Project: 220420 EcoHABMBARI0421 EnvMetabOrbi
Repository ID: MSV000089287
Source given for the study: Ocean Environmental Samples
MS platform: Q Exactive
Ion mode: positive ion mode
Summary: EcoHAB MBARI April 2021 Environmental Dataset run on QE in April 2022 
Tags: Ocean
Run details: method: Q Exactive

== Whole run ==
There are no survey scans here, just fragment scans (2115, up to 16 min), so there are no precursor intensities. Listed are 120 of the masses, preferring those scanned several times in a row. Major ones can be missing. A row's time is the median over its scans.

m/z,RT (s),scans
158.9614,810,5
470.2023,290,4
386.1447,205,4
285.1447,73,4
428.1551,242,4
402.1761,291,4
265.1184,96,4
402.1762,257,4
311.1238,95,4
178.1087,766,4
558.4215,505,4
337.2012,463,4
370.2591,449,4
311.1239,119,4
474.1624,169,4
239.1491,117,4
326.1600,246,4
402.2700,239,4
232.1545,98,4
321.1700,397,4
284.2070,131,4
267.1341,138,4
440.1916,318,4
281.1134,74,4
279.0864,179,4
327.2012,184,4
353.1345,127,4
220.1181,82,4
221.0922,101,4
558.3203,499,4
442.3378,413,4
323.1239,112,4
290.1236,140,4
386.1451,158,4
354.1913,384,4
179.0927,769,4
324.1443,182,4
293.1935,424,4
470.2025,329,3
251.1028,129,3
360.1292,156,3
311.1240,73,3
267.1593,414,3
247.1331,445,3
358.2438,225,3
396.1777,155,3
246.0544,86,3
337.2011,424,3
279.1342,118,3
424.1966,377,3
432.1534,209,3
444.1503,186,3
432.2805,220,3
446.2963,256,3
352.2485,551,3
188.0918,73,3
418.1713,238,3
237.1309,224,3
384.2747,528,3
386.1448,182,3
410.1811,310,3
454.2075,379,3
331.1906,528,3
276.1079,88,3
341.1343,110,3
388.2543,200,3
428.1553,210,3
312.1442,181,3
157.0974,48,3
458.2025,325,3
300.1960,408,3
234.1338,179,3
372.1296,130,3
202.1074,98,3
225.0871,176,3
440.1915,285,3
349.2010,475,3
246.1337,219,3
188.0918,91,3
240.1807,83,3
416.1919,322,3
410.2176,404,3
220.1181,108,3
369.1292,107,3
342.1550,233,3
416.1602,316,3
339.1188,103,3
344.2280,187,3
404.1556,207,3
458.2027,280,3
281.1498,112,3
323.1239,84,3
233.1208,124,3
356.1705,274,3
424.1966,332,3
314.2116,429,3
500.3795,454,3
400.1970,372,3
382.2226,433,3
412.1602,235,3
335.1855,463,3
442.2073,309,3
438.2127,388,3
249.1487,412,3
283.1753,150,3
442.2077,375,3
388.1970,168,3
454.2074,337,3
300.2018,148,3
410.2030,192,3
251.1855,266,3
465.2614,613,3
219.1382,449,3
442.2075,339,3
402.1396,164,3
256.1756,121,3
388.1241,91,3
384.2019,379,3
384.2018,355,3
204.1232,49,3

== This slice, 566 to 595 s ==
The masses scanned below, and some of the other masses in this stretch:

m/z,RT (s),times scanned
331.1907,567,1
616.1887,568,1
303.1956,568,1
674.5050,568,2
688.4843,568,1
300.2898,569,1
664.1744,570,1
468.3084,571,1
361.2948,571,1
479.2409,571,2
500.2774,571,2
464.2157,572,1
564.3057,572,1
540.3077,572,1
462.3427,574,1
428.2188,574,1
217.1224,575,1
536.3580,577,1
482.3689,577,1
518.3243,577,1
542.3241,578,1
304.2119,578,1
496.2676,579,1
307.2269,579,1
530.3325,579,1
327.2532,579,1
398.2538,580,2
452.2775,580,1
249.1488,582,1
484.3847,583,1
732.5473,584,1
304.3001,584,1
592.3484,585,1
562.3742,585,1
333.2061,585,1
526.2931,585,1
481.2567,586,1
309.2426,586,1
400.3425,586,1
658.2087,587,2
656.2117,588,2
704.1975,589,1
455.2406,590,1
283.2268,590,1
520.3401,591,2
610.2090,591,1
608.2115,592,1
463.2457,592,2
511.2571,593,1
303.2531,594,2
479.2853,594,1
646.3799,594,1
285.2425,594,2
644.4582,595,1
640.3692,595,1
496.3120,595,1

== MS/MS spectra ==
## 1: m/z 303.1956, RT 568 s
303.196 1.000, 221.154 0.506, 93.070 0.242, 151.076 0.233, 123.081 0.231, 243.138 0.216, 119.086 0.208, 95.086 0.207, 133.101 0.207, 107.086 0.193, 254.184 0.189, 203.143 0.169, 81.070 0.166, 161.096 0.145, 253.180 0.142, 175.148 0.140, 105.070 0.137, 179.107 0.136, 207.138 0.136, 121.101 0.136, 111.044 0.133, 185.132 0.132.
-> Ion formula C19H27O3+; adduct and structure open. Estimated probability 1.00.
Peak assignments: 81.070: C6H9+ | 93.070: C7H9+ | 95.086: C7H11+ | 105.070: C8H9+ | 107.086: C8H11+ | 111.044: C6H7O2+ | 119.086: C9H11+ | 121.101: C9H13+ | 123.081: C8H11O+ | 133.101: C10H13+ | 151.076: C9H11O2+ | 161.096: C11H13O+ | 175.148: C13H19+ | 179.107: C11H15O2+ | 185.132: C14H17+ | 203.143: C14H19O+ | 207.138: C13H19O2+ (C6H8O lost) | 221.154: C14H21O2+ (C5H6O lost) | 243.138: C16H19O2+ (C3H8O lost) | 253.180: C15H25O3+ (C4H2 lost) | 303.196: C19H27O3+ (precursor)

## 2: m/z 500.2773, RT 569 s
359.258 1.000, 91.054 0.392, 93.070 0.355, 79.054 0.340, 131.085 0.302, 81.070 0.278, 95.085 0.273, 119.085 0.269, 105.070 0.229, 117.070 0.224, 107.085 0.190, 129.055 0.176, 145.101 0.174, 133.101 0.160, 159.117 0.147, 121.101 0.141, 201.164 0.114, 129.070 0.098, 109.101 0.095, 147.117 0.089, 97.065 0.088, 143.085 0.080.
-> LPE 20:5, C25H42NO7P, [M+H]+; lysophosphatidylethanolamine by its class-specific fragments. The chain is known only by its carbons and double bonds.
Peak assignments: 79.054: C6H7+ | 81.070: C6H9+ | 91.054: C7H7+ | 93.070: C7H9+ | 95.085: C7H11+ | 97.065: C6H9O+ | 105.070: C8H9+ | 107.085: C8H11+ | 109.101: C8H13+ | 117.070: C9H9+ | 119.085: C9H11+ | 121.101: C9H13+ | 129.055: C6H9O3+ | 129.070: C10H9+ | 131.085: C10H11+ | 133.101: C10H13+ | 143.085: C11H11+ | 145.101: C11H13+ | 147.117: C11H15+ | 159.117: C12H15+ | 201.164: C15H21+ | 359.258: C23H35O3+

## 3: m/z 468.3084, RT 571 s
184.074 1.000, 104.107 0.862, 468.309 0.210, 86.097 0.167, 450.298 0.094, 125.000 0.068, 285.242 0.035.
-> lysophosphatidylcholine; LPC 14:0; C22H46NO7P; [M+H]+.
Peak assignments: 86.097: C5H12N+ | 104.107: C5H14NO+ | 125.000: C2H6O4P+ | 184.074: C5H15NO4P+ | 450.298: C22H45NO6P+ (H2O lost) | 468.309: C22H47NO7P+ (precursor)

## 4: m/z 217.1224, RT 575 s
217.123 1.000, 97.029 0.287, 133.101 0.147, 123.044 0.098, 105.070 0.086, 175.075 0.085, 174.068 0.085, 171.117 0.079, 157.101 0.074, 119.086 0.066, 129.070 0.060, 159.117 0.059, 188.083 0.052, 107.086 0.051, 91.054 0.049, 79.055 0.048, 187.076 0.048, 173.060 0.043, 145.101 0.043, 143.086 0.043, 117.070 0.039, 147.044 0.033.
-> Ion formula C14H17O2+; adduct and structure open. Estimated probability 1.00.
Peak assignments: 79.055: C6H7+ | 91.054: C7H7+ | 97.029: C5H5O2+ | 105.070: C8H9+ | 107.086: C8H11+ | 117.070: C9H9+ | 119.086: C9H11+ (C5H6O2 lost) | 123.044: C7H7O2+ (C7H10 lost) | 129.070: C10H9+ (C4H8O2 lost) | 133.101: C10H13+ (C4H4O2 lost) | 143.086: C11H11+ (C3H6O2 lost) | 145.101: C11H13+ (C3H4O2 lost) | 147.044: C9H7O2+ (C5H10 lost) | 157.101: C12H13+ (C2H4O2 lost) | 159.117: C12H15+ (C2H2O2 lost) | 171.117: C13H15+ (CH2O2 lost) | 173.060: C11H9O2+ (C3H8 lost) | 174.068: C11H10O2+• | 175.075: C11H11O2+ (C3H6 lost) | 187.076: C12H11O2+ (C2H6 lost) | 188.083: C12H12O2+• | 217.123: C14H17O2+ (precursor)

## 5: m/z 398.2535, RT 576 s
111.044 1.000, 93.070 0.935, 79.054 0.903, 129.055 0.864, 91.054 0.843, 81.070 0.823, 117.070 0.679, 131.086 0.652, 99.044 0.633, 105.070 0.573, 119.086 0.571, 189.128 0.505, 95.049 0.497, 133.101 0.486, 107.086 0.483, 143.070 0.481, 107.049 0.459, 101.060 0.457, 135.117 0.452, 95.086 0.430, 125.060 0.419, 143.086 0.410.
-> C21H36NO6+; most likely C21H32O6 as [M+NH4]+. No structure assigned. Estimated probability 0.86.
Peak assignments: 79.054: C6H7+ | 81.070: C6H9+ | 91.054: C7H7+ | 93.070: C7H9+ | 95.049: C6H7O+ | 95.086: C7H11+ | 99.044: C5H7O2+ | 101.060: C5H9O2+ | 105.070: C8H9+ | 107.049: C7H7O+ | 107.086: C8H11+ | 111.044: C6H7O2+ | 117.070: C9H9+ | 119.086: C9H11+ | 125.060: C7H9O2+ | 129.055: C6H9O3+ | 131.086: C10H11+ | 133.101: C10H13+ | 135.117: C10H15+ | 143.070: C7H11O3+ | 143.086: C11H11+ | 189.128: C13H17O+

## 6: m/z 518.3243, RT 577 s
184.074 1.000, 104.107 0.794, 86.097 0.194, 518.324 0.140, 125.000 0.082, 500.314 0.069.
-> Level 3: LPC 18:3 | C26H48NO7P | [M+H]+.
Peak assignments: 86.097: C5H12N+ | 104.107: C5H14NO+ | 125.000: C2H6O4P+ | 184.074: C5H15NO4P+ | 500.314: C26H47NO6P+ (H2O lost) | 518.324: C26H49NO7P+ (precursor)

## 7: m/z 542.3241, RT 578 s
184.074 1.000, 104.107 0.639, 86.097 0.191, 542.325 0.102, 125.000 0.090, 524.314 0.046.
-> Level 3: LPC 20:5 | C28H48NO7P | [M+H]+. Double-bond position and branching are not determined.
Peak assignments: 86.097: C5H12N+ | 104.107: C5H14NO+ | 125.000: C2H6O4P+ | 184.074: C5H15NO4P+ | 524.314: C28H47NO6P+ (H2O lost) | 542.325: C28H49NO7P+ (precursor)

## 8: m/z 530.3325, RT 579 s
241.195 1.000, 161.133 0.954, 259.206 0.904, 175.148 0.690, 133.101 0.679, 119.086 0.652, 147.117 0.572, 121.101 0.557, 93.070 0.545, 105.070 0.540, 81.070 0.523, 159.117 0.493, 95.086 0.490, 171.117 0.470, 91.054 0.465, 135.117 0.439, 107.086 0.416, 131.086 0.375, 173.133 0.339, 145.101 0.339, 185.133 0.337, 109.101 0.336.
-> C27H48NO9+; most likely C27H44O9 as [M+NH4]+. No structure assigned. Estimated probability 0.97.
Peak assignments: 81.070: C6H9+ | 91.054: C7H7+ | 93.070: C7H9+ | 95.086: C7H11+ | 105.070: C8H9+ | 107.086: C8H11+ | 109.101: C8H13+ | 119.086: C9H11+ | 121.101: C9H13+ | 131.086: C10H11+ | 133.101: C10H13+ | 135.117: C10H15+ | 145.101: C11H13+ | 147.117: C11H15+ | 159.117: C12H15+ | 161.133: C12H17+ | 171.117: C13H15+ | 173.133: C13H17+ | 175.148: C13H19+ | 185.133: C14H17+ | 241.195: C18H25+ | 259.206: C18H27O+

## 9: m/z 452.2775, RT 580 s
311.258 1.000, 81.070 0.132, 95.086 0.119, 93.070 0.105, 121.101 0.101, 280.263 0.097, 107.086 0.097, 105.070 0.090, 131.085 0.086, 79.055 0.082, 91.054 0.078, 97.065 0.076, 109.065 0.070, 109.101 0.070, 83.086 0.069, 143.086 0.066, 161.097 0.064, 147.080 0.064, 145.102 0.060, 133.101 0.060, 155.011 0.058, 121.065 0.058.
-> LPE 16:1, C21H42NO7P, [M+H]+; lysophosphatidylethanolamine by its class-specific fragments.
Peak assignments: 79.055: C6H7+ | 81.070: C6H9+ | 83.086: C6H11+ | 91.054: C7H7+ | 93.070: C7H9+ | 95.086: C7H11+ | 97.065: C6H9O+ | 105.070: C8H9+ | 107.086: C8H11+ | 109.065: C7H9O+ | 109.101: C8H13+ | 121.065: C8H9O+ | 121.101: C9H13+ | 131.085: C10H11+ | 133.101: C10H13+ | 143.086: C11H11+ | 145.102: C11H13+ | 147.080: C10H11O+ | 155.011: C3H8O5P+ | 161.097: C11H13O+ | 280.263: C18H34NO+ | 311.258: C19H35O3+

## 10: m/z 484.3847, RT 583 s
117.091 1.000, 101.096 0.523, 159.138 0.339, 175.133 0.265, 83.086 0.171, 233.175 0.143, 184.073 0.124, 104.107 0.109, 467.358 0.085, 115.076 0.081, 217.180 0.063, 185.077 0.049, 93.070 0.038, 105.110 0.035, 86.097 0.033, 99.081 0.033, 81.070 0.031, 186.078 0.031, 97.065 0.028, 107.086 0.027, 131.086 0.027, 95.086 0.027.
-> C24H54NO8+; most likely C24H50O8 as [M+NH4]+. No structure assigned. Estimated probability 0.95.
Possible structures for C24H50O8 [M+NH4]+ (probability): CCCOC(C)COC(C)COC(C)COC(C)COC(C)COC(C)COC(C)CO: 20% | CC(O)COC(C)COC(C)COC(C)COC(C)COC(C)COC(C)COC(C)C (in silico): 14% | none of these: 66%
Peak assignments: 83.086: C6H11+ | 101.096: C6H13O+ | 115.076: C6H11O2+ | 117.091: C6H13O2+ | 159.138: C9H19O2+ | 175.133: C9H19O3+ | 217.180: C12H25O3+ | 233.175: C12H25O4+ | 467.358: C24H51O8+ (NH3 lost)

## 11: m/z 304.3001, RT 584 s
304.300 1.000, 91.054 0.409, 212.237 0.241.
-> Benzododecinium, CCCCCCCCCCCC[N+](C)(C)Cc1ccccc1 or a close isomer (C21H38N, [M]+). Estimated probability 0.97. Likely class: Benzene and substituted derivatives.
Peak assignments: 91.054: C7H7+ | 212.237: C14H30N+ (C7H8 lost) | 304.300: C21H38N+ (precursor)

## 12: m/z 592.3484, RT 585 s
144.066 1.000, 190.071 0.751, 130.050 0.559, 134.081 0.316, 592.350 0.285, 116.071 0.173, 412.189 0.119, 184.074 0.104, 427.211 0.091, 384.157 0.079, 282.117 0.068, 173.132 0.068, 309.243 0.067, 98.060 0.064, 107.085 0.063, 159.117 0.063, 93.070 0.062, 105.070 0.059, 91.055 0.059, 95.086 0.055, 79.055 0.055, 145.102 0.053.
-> Fragments with one fitting formula: 159.117 C12H15+, 145.102 C11H13+, 144.066 C6H10NO3+, 134.081 C5H12NO3+, 130.050 C5H8NO3+, 116.071 C5H10NO2+, 107.085 C8H11+, 105.070 C8H9+, 98.060 C5H8NO+, 95.086 C7H11+, 93.070 C7H9+, 91.055 C7H7+, 79.055 C6H7+. Formula: undetermined. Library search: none.

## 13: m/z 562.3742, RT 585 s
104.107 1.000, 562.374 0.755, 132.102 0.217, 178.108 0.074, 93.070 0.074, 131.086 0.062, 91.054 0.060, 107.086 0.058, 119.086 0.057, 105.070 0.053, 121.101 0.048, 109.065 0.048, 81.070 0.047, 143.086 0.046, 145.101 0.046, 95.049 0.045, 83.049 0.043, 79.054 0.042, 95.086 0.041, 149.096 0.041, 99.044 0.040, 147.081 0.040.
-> [M+H]+ of C32H51NO7; a weak lead is LDGCC 22:6, CCC=CCC=CCC=CCC=CCC=CCC=CCCC(=O)OCC(O)COC(OCC[N+](C)(C)C)C(=O)[O-] or something close to it. Estimated probability 0.62.
Peak assignments: 79.054: C6H7+ | 81.070: C6H9+ | 83.049: C5H7O+ | 91.054: C7H7+ | 93.070: C7H9+ | 95.049: C6H7O+ | 95.086: C7H11+ | 99.044: C5H7O2+ | 104.107: C5H14NO+ | 105.070: C8H9+ | 107.086: C8H11+ | 109.065: C7H9O+ | 119.086: C9H11+ | 121.101: C9H13+ | 131.086: C10H11+ | 132.102: C6H14NO2+ | 143.086: C11H11+ | 145.101: C11H13+ | 149.096: C10H13O+ | 178.108: C7H16NO4+ | 562.374: C32H52NO7+ (precursor)

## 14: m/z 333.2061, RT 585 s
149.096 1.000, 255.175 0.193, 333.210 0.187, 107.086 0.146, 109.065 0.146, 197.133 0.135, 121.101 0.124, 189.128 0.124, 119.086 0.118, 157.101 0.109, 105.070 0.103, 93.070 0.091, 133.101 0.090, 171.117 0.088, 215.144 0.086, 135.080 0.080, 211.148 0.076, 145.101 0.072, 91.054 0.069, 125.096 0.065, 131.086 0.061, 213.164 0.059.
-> Ion formula C20H29O4+; adduct and structure open. Estimated probability 1.00.
Peak assignments: 91.054: C7H7+ | 93.070: C7H9+ | 105.070: C8H9+ | 107.086: C8H11+ | 109.065: C7H9O+ | 119.086: C9H11+ | 121.101: C9H13+ | 125.096: C8H13O+ | 131.086: C10H11+ | 133.101: C10H13+ | 135.080: C9H11O+ | 145.101: C11H13+ | 149.096: C10H13O+ | 157.101: C12H13+ | 171.117: C13H15+ | 189.128: C13H17O+ | 197.133: C15H17+ | 211.148: C16H19+ | 213.164: C16H21+ | 215.144: C15H19O+ | 255.175: C18H23O+ (C2H6O3 lost) | 333.210: C20H29O4+ (precursor)

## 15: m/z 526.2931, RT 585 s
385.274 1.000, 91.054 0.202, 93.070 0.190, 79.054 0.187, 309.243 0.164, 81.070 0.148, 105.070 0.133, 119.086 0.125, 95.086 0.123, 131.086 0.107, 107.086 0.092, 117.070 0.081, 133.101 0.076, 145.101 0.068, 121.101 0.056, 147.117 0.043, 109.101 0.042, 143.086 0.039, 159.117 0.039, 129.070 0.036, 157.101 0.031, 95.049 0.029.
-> lysophosphatidylethanolamine; LPE 22:6; C27H44NO7P; [M+H]+.
Peak assignments: 79.054: C6H7+ | 81.070: C6H9+ | 91.054: C7H7+ | 93.070: C7H9+ | 95.086: C7H11+ | 105.070: C8H9+ | 107.086: C8H11+ | 109.101: C8H13+ | 117.070: C9H9+ | 119.086: C9H11+ | 121.101: C9H13+ | 131.086: C10H11+ | 133.101: C10H13+ | 145.101: C11H13+ | 147.117: C11H15+ | 309.243: C19H33O3+ | 385.274: C25H37O3+

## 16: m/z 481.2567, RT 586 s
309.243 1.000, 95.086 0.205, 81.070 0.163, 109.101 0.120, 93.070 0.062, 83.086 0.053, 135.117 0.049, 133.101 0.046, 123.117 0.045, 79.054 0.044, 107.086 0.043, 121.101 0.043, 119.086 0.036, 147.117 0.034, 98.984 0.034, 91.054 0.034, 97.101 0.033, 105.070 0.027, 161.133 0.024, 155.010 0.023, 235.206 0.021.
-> [M+H]+ of LPG 16:2, C22H41O9P. Estimated probability 0.91.
Peak assignments: 79.054: C6H7+ | 81.070: C6H9+ | 83.086: C6H11+ | 93.070: C7H9+ | 95.086: C7H11+ | 107.086: C8H11+ | 109.101: C8H13+ | 121.101: C9H13+ | 123.117: C9H15+ | 133.101: C10H13+ | 135.117: C10H15+ | 309.243: C19H33O3+

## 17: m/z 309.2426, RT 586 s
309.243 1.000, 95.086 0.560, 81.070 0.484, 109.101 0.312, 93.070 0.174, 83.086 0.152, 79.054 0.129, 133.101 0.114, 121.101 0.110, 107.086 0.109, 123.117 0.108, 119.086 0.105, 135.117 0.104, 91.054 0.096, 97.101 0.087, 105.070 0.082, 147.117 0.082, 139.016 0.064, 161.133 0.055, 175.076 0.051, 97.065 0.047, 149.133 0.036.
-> Tentatively the lipid MG 16:2 (C19H34O4, [M+H-H2O]+). Estimated probability 0.58.
Peak assignments: 79.054: C6H7+ | 81.070: C6H9+ | 83.086: C6H11+ | 91.054: C7H7+ | 93.070: C7H9+ | 95.086: C7H11+ | 97.065: C6H9O+ | 97.101: C7H13+ | 105.070: C8H9+ | 107.086: C8H11+ | 109.101: C8H13+ | 119.086: C9H11+ | 121.101: C9H13+ | 123.117: C9H15+ | 133.101: C10H13+ | 135.117: C10H15+ | 147.117: C11H15+ | 149.133: C11H17+ | 161.133: C12H17+ | 309.243: C19H33O3+ (precursor)

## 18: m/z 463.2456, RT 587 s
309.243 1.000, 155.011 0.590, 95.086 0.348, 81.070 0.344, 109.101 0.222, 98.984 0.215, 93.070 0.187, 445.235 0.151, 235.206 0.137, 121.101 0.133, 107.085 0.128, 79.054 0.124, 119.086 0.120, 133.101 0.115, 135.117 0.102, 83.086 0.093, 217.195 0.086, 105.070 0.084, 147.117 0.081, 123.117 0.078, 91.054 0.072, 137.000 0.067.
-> Best ion formula, uncertain: C22H40O8P+. Estimated probability 0.56.
Peak assignments: 79.054: C6H7+ | 81.070: C6H9+ | 83.086: C6H11+ | 91.054: C7H7+ | 93.070: C7H9+ | 95.086: C7H11+ | 98.984: H4O4P+ | 105.070: C8H9+ | 107.085: C8H11+ | 109.101: C8H13+ | 119.086: C9H11+ | 121.101: C9H13+ | 123.117: C9H15+ | 133.101: C10H13+ | 135.117: C10H15+ | 137.000: C3H6O4P+ | 147.117: C11H15+ | 155.011: C3H8O5P+ | 217.195: C16H25+ | 235.206: C16H27O+ | 309.243: C19H33O3+ | 445.235: C22H38O7P+ (H2O lost)

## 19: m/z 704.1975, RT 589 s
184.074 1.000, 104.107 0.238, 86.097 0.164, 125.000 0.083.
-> Fragments with one fitting formula: 104.107 C5H14NO+, 86.097 C5H12N+. Often a marker: 104.107 (choline); isomers are possible. Formula: undetermined. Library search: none.

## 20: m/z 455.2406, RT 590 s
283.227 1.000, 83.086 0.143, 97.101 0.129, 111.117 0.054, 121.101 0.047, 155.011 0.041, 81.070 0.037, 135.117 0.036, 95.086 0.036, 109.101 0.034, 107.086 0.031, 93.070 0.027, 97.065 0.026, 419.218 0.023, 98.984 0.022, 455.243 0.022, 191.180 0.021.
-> [M+H]+ of LPG 14:1, C20H39O9P. Estimated probability 0.97.
Peak assignments: 83.086: C6H11+ | 97.101: C7H13+ | 111.117: C8H15+ | 121.101: C9H13+ | 155.011: C3H8O5P+ | 283.227: C17H31O3+ | 455.243: C20H40O9P+ (precursor)

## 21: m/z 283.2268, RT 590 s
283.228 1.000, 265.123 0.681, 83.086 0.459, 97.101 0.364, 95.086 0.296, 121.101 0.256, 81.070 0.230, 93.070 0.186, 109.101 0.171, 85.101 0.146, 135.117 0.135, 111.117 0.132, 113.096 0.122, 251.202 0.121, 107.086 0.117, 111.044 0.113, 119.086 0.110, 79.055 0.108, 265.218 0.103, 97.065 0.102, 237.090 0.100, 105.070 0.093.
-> Ion formula C17H31O3+; adduct and structure open. Estimated probability 1.00.
Peak assignments: 79.055: C6H7+ | 81.070: C6H9+ | 83.086: C6H11+ | 85.101: C6H13+ | 93.070: C7H9+ | 95.086: C7H11+ | 97.065: C6H9O+ | 97.101: C7H13+ | 105.070: C8H9+ | 107.086: C8H11+ | 109.101: C8H13+ | 111.044: C6H7O2+ | 111.117: C8H15+ | 113.096: C7H13O+ | 119.086: C9H11+ | 121.101: C9H13+ | 135.117: C10H15+ | 283.228: C17H31O3+ (precursor)

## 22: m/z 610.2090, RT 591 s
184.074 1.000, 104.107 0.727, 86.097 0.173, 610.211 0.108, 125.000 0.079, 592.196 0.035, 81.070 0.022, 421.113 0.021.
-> Fragments with one fitting formula: 104.107 C5H14NO+, 86.097 C5H12N+. Often a marker: 104.107 (choline); isomers are possible. Candidate ion formulas, none certain: C35H32NO9+, score 0.46. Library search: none.

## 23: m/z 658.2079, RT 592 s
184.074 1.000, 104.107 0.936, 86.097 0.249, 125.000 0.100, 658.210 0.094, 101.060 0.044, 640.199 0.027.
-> Fragments with one fitting formula: 104.107 C5H14NO+, 86.097 C5H12N+. Often a marker: 104.107 (choline); isomers are possible. Formula: undetermined. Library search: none.

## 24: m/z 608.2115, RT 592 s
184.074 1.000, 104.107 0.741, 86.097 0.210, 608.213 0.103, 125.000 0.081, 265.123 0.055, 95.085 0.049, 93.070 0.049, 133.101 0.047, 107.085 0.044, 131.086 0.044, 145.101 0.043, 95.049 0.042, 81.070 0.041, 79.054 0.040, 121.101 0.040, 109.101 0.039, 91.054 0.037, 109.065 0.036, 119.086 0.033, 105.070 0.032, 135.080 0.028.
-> Candidate ion formulas, none certain: C25H39NO14P+, score 0.63; C32H34NO11+, score 0.31. Under C25H39NO14P+: fragment formulas: 265.123 C18H17O2+, 184.074 C5H15NO4P+, 145.101 C11H13+, 133.101 C10H13+, 131.086 C10H11+, 125.000 C2H6O4P+, 107.085 C8H11+, 104.107 C5H14NO+, 95.085 C7H11+, 95.049 C6H7O+, 93.070 C7H9+, 86.097 C5H12N+, 81.070 C6H9+, 79.054 C6H7+. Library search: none.

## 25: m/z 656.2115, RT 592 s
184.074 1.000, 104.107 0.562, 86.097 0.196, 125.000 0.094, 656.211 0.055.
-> Fragments with one fitting formula: 104.107 C5H14NO+, 86.097 C5H12N+. Often a marker: 104.107 (choline); isomers are possible. Candidate ion formulas, none certain: C29H39NO14P+, score 0.46. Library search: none.

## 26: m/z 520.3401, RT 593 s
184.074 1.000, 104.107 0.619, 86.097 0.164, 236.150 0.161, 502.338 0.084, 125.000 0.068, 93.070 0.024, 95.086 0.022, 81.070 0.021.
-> lysophosphatidylcholine; LPC 18:2; C26H50NO7P; [M+H]+.
Peak assignments: 86.097: C5H12N+ | 104.107: C5H14NO+ | 125.000: C2H6O4P+ | 184.074: C5H15NO4P+

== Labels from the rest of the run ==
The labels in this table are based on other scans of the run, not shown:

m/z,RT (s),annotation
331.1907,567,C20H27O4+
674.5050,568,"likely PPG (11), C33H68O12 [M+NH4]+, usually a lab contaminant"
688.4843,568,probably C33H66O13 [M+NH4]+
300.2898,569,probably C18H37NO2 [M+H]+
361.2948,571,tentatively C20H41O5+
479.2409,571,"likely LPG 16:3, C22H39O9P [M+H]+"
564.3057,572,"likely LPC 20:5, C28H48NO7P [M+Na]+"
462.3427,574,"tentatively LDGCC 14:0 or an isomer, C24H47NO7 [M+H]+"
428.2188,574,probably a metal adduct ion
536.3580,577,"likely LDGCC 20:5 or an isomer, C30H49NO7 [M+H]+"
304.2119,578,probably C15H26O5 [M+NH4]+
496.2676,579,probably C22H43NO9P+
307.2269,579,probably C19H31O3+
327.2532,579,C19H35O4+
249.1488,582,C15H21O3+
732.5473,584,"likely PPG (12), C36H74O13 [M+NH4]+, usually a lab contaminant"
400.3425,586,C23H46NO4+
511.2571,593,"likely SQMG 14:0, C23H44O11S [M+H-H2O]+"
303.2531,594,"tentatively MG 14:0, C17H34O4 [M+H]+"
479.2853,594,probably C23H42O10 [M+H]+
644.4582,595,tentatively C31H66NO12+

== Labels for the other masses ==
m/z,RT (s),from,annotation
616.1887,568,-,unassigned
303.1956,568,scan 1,C19H27O3+
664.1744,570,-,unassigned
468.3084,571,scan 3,"LPC 14:0, C22H46NO7P [M+H]+"
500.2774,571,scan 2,"LPE 20:5, C25H42NO7P [M+H]+"
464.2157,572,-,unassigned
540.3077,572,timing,probably [M+Na]+ of the molecule that gives 518.3243 (LPC 18:3)
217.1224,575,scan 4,C14H17O2+
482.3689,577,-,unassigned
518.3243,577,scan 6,"LPC 18:3, C26H48NO7P [M+H]+"
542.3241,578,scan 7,"LPC 20:5, C28H48NO7P [M+H]+"
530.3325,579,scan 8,probably C27H44O9 [M+NH4]+
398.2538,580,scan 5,probably C21H32O6 [M+NH4]+
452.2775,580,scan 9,"LPE 16:1, C21H42NO7P [M+H]+"
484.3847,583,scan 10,probably C24H50O8 [M+NH4]+
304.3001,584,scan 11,"Benzododecinium or an isomer, C21H38N [M]+, usually a lab contaminant"
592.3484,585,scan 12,unassigned
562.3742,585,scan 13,"tentatively LDGCC 22:6 or an isomer, C32H51NO7 [M+H]+"
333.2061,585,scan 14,C20H29O4+
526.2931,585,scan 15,"LPE 22:6, C27H44NO7P [M+H]+"
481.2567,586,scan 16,"LPG 16:2, C22H41O9P [M+H]+"
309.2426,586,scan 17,"tentatively MG 16:2, C19H34O4 [M+H-H2O]+"
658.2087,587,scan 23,unassigned
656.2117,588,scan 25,unassigned
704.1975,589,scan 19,unassigned
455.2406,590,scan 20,"LPG 14:1, C20H39O9P [M+H]+"
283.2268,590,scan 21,C17H31O3+
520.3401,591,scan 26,"LPC 18:2, C26H50NO7P [M+H]+"
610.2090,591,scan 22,unassigned
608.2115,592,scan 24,unassigned
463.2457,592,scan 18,tentatively C22H40O8P+
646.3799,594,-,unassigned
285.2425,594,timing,probably [M+H-H2O]+ of the molecule that gives 303.2531 (tentatively MG 14:0)
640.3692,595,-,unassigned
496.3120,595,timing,probably [M+NH4]+ of the molecule that gives 479.2853 (C23H42O10)

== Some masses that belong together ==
- At 577 s, 2 masses probably come from one molecule, LPC 18:3 (C26H48NO7P): 518.3243 [M+H]+ and 540.3077 [M+Na]+.
- At 594 s, 2 masses probably come from one molecule, tentatively MG 14:0 (C17H34O4): 303.2531 [M+H]+ and 285.2425 [M+H-H2O]+.
- At 594 s, 2 masses probably come from one molecule, C23H42O10: 479.2853 [M+H]+ and 496.3120 [M+NH4]+.